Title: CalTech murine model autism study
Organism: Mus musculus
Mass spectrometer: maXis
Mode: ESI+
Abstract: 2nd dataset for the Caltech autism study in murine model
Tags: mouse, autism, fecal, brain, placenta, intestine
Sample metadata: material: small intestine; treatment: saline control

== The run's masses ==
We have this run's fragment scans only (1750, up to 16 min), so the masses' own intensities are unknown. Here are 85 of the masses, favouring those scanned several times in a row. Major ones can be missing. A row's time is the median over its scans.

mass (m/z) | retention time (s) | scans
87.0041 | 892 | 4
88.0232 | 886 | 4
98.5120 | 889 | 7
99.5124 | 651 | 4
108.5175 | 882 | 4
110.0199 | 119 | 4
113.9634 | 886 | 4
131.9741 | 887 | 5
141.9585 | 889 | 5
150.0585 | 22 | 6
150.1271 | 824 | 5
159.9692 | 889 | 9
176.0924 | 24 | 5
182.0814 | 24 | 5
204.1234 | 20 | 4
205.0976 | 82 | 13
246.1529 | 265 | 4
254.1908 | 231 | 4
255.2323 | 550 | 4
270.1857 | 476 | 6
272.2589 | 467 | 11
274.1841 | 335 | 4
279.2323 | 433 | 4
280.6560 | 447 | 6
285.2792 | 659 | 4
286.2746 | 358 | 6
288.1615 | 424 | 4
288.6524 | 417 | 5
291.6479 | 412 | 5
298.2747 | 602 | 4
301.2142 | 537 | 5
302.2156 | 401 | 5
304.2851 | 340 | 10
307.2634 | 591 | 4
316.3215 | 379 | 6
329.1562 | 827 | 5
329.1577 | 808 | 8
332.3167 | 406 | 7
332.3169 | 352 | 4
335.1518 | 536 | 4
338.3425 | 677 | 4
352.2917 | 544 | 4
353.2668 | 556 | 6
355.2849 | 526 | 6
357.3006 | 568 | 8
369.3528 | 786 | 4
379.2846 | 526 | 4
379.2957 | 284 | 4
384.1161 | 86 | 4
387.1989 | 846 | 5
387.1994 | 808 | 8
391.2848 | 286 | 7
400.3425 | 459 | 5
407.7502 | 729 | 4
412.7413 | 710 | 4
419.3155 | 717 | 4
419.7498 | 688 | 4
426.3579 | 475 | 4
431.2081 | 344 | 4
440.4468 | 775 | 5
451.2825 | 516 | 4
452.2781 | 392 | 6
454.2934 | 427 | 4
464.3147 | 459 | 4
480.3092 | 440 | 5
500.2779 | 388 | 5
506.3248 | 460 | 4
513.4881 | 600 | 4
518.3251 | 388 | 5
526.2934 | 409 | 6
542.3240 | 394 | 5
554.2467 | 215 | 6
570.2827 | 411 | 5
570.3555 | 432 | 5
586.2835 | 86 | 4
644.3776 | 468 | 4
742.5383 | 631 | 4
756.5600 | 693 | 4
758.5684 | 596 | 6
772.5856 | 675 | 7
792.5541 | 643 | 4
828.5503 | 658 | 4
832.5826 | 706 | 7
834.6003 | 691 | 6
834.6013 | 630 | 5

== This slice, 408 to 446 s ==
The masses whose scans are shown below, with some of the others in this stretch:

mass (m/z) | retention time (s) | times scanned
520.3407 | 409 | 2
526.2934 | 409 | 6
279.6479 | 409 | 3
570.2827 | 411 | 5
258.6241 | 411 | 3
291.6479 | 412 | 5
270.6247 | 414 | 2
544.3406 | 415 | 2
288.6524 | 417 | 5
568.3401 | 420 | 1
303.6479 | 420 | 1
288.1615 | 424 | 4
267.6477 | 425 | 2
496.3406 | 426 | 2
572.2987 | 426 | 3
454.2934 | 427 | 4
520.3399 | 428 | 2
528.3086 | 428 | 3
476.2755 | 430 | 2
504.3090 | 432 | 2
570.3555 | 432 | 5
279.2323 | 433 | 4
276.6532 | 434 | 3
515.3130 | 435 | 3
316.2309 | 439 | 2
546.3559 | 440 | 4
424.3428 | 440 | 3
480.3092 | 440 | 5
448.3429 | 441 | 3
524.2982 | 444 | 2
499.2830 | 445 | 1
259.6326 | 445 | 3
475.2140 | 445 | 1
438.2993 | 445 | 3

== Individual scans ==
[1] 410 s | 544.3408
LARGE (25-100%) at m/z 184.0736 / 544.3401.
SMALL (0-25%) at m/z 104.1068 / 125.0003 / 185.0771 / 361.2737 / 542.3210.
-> [M+H]+ of LPC 20:4, C28H50NO7P (rule-based lipid annotation).
Peak formulas, by exact mass: 544.3401 C28H51NO7P+ (precursor) | 361.2737 C23H37O3+ | 184.0736 C5H15NO4P+ | 125.0003 C2H6O4P+

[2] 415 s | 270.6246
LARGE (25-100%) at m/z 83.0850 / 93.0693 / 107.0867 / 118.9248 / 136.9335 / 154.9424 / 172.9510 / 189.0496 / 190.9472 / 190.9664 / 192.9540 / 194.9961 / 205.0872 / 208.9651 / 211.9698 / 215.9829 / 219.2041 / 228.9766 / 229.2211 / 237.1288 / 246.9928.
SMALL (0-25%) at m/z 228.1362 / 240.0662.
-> Reads as inorganic or metal-containing ion. A better scan would help confirm this.

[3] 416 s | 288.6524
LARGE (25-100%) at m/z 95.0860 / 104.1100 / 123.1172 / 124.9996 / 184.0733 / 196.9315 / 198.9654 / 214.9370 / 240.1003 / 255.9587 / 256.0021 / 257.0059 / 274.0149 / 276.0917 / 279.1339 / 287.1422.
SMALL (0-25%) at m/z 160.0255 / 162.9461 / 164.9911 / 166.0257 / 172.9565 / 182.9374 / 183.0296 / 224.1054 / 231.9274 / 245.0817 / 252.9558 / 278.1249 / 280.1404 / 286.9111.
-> No annotation.

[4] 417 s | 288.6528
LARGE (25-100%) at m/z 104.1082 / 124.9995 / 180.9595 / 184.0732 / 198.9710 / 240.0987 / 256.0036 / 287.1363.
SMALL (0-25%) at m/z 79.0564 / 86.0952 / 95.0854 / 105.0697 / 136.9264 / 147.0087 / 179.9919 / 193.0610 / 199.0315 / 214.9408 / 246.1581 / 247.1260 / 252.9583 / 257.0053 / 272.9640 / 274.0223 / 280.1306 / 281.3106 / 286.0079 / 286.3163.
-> Unknown.

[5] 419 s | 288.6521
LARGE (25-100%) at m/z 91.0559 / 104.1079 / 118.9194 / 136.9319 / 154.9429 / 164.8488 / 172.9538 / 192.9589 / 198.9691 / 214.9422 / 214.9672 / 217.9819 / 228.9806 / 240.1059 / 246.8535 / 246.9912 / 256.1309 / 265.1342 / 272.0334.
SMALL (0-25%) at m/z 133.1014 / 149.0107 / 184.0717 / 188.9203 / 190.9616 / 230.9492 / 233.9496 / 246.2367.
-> Reads as inorganic or metal-containing ion.

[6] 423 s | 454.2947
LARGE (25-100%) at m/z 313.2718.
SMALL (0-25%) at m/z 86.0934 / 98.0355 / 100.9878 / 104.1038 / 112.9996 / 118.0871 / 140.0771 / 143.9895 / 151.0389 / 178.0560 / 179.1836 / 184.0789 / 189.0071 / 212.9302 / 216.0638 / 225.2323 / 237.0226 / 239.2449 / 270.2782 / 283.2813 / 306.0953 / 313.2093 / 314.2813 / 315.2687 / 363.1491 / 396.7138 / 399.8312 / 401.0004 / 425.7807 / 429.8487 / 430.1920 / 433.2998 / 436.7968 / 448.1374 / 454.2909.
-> Lipid: LPE 16:0 (C21H44NO7P, [M+H]+).
Peak formulas, by exact mass: 454.2909 C21H45NO7P+ (precursor) | 216.0638 C5H15NO6P+ | 151.0389 C8H7O3+ | 100.9878 C3HO4+

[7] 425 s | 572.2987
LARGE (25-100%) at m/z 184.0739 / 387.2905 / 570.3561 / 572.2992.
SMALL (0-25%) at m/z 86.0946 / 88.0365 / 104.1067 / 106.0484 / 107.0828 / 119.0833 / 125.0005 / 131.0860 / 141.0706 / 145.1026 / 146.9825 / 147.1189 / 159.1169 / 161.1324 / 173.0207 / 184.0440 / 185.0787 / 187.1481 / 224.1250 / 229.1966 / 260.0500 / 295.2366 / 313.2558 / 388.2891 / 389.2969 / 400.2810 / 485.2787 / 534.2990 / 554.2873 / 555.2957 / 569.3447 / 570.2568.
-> Probably LPS 22:5, C28H46NO9P, as [M+H]+.
Peak formulas, by exact mass: 572.2992 C28H47NO9P+ (precursor) | 554.2873 C28H45NO8P+ loss of H2O | 387.2905 C25H39O3+ | 184.0739 C5H15NO4P+ | 173.0207 C3H10O6P+ | 159.1169 C12H15+ | 125.0005 C2H6O4P+ | 104.1067 C5H14NO+

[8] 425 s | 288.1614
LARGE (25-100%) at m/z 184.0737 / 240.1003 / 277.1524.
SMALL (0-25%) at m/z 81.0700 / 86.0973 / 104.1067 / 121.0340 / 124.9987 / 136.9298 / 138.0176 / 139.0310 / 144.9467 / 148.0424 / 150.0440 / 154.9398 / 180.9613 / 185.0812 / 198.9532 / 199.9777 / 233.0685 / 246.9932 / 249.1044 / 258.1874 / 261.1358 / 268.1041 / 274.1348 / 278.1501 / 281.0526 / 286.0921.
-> By mass alone: 104.1067 C5H14NO+, 81.0700 C6H9+.

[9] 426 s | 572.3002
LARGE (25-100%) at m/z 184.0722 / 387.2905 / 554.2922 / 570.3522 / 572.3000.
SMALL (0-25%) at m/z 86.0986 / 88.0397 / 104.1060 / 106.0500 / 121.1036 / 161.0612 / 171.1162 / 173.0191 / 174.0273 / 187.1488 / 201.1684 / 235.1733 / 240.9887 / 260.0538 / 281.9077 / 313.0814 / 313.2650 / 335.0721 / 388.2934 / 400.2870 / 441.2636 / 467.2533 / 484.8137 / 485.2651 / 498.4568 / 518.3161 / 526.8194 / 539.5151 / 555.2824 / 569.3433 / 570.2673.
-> Tentatively the lipid LPS 22:5 (C28H46NO9P, [M+H]+). A better scan would help confirm this.
Peak formulas, by exact mass: 572.3000 C28H47NO9P+ (precursor) | 485.2651 C25H42O7P+ loss of C3H5NO2 | 467.2533 C25H40O6P+ | 441.2636 C27H37O5+ | 387.2905 C25H39O3+ | 260.0538 C6H15NO8P+ | 240.9887 C9H6O6P+ | 187.1488 C14H19+ | 184.0722 C5H15NO4P+ | 171.1162 C13H15+ | 106.0500 C3H8NO3+ | 104.1060 C5H14NO+ | 88.0397 C3H6NO2+

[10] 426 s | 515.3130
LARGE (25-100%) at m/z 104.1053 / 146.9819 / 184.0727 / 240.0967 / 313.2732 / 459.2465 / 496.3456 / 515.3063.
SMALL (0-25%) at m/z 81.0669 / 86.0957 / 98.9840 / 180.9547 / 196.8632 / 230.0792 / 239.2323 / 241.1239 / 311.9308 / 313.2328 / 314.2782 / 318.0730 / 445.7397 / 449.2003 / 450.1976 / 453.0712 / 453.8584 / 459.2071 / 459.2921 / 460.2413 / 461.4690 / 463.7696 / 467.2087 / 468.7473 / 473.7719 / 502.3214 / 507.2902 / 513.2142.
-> By mass alone: 86.0957 C5H12N+.

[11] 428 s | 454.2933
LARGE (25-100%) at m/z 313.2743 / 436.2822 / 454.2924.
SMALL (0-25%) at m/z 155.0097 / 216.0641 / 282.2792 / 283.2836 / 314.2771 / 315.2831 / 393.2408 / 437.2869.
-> Level 3: LPE 16:0 | C21H44NO7P | [M+H]+. Branching and the place of the chain on the backbone are not determined.
Peak formulas, by exact mass: 454.2924 C21H45NO7P+ (precursor) | 436.2822 C21H43NO6P+ loss of H2O | 393.2408 C19H38O6P+ loss of C2H7NO | 313.2743 C19H37O3+ | 282.2792 C18H36NO+

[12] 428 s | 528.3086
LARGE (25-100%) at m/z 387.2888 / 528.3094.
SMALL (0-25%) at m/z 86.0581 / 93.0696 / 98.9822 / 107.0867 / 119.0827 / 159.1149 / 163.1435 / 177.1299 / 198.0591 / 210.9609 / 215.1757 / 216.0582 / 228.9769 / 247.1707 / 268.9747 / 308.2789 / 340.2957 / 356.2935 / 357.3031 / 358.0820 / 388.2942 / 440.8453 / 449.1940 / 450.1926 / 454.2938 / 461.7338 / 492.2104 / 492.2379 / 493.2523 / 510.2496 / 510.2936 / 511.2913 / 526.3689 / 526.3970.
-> lysophosphatidylethanolamine; LPE 22:5; C27H46NO7P; [M+H]+.
Peak formulas, by exact mass: 528.3094 C27H47NO7P+ (precursor) | 387.2888 C25H39O3+ | 356.2935 C24H38NO+ | 93.0696 C7H9+

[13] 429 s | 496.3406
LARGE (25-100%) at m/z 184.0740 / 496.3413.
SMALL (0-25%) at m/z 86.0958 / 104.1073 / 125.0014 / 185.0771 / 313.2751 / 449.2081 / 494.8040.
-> [M+H]+ of LPC 16:0, C24H50NO7P (rule-based lipid annotation).
Peak formulas, by exact mass: 496.3413 C24H51NO7P+ (precursor) | 184.0740 C5H15NO4P+ | 86.0958 C5H12N+

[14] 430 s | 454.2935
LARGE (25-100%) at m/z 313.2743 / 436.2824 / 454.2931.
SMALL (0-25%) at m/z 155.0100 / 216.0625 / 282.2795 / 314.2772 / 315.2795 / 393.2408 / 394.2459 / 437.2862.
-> Level 3: LPE 16:0 | C21H44NO7P | [M+H]+. Branching and the place of the chain on the backbone are not determined.
Peak formulas, by exact mass: 454.2931 C21H45NO7P+ (precursor) | 436.2824 C21H43NO6P+ loss of H2O | 393.2408 C19H38O6P+ loss of C2H7NO | 313.2743 C19H37O3+ | 282.2795 C18H36NO+ | 216.0625 C5H15NO6P+

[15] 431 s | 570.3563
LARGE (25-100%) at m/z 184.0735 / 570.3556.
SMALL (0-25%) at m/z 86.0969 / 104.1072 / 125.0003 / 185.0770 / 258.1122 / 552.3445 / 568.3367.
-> Fragments are those of a lysophosphatidylcholine. Mass fits LPC 22:5, C30H52NO7P, as [M+H]+.
Peak formulas, by exact mass: 570.3556 C30H53NO7P+ (precursor) | 552.3445 C30H51NO6P+ loss of H2O | 184.0735 C5H15NO4P+ | 125.0003 C2H6O4P+ | 104.1072 C5H14NO+ | 86.0969 C5H12N+

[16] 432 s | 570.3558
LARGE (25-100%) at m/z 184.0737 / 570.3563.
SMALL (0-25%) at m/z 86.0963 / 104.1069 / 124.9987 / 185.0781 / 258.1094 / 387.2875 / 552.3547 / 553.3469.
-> Fragments are those of a lysophosphatidylcholine. Mass fits LPC 22:5, C30H52NO7P, as [M+H]+. Double-bond position and branching are not determined.
Peak formulas, by exact mass: 570.3563 C30H53NO7P+ (precursor) | 184.0737 C5H15NO4P+ | 104.1069 C5H14NO+

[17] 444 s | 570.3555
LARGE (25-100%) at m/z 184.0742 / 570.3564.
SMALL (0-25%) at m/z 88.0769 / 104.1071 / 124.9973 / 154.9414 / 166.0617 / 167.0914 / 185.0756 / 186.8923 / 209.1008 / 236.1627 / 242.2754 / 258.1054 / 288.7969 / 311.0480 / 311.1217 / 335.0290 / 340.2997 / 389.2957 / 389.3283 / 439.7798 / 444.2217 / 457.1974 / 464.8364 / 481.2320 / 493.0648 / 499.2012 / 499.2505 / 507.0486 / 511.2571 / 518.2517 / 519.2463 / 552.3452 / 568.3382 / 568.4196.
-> LPC 22:5, C30H52NO7P, [M+H]+; lysophosphatidylcholine by its class-specific fragments.
Peak formulas, by exact mass: 570.3564 C30H53NO7P+ (precursor) | 552.3452 C30H51NO6P+ loss of H2O | 340.2997 C24H38N+ | 184.0742 C5H15NO4P+ | 166.0617 C5H13NO3P+ | 104.1071 C5H14NO+

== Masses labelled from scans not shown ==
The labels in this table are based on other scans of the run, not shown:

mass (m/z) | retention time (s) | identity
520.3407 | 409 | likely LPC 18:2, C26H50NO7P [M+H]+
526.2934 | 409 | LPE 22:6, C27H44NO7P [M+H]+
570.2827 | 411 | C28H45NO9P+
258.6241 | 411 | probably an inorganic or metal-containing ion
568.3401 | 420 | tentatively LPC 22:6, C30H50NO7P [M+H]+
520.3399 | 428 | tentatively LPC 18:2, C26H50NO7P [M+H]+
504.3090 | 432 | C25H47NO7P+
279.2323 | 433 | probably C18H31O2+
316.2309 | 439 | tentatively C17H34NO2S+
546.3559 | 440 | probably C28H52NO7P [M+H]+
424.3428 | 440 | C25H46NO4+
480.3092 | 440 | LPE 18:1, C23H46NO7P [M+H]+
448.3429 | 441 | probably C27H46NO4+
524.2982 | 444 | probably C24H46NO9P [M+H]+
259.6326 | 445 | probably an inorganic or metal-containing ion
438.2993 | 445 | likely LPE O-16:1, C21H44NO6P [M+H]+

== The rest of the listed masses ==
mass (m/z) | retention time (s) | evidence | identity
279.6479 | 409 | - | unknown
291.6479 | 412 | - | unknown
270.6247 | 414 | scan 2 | probably an inorganic or metal-containing ion
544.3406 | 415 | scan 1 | LPC 20:4, C28H50NO7P [M+H]+
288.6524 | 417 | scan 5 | probably an inorganic or metal-containing ion
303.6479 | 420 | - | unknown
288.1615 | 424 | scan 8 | unknown
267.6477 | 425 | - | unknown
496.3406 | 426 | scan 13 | LPC 16:0, C24H50NO7P [M+H]+
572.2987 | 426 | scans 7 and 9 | likely LPS 22:5, C28H46NO9P [M+H]+
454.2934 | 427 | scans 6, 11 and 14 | LPE 16:0, C21H44NO7P [M+H]+
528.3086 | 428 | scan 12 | LPE 22:5, C27H46NO7P [M+H]+
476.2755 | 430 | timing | probably [M+Na]+ of the molecule that gives 454.2934 (LPE 16:0)
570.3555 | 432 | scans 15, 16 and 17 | LPC 22:5, C30H52NO7P [M+H]+
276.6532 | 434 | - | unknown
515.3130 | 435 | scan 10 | unknown
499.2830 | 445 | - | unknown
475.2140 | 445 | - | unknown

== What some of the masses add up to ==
- At 427 s, 2 masses probably come from one molecule, LPE 16:0 (C21H44NO7P): 454.2934 [M+H]+ and 476.2755 [M+Na]+.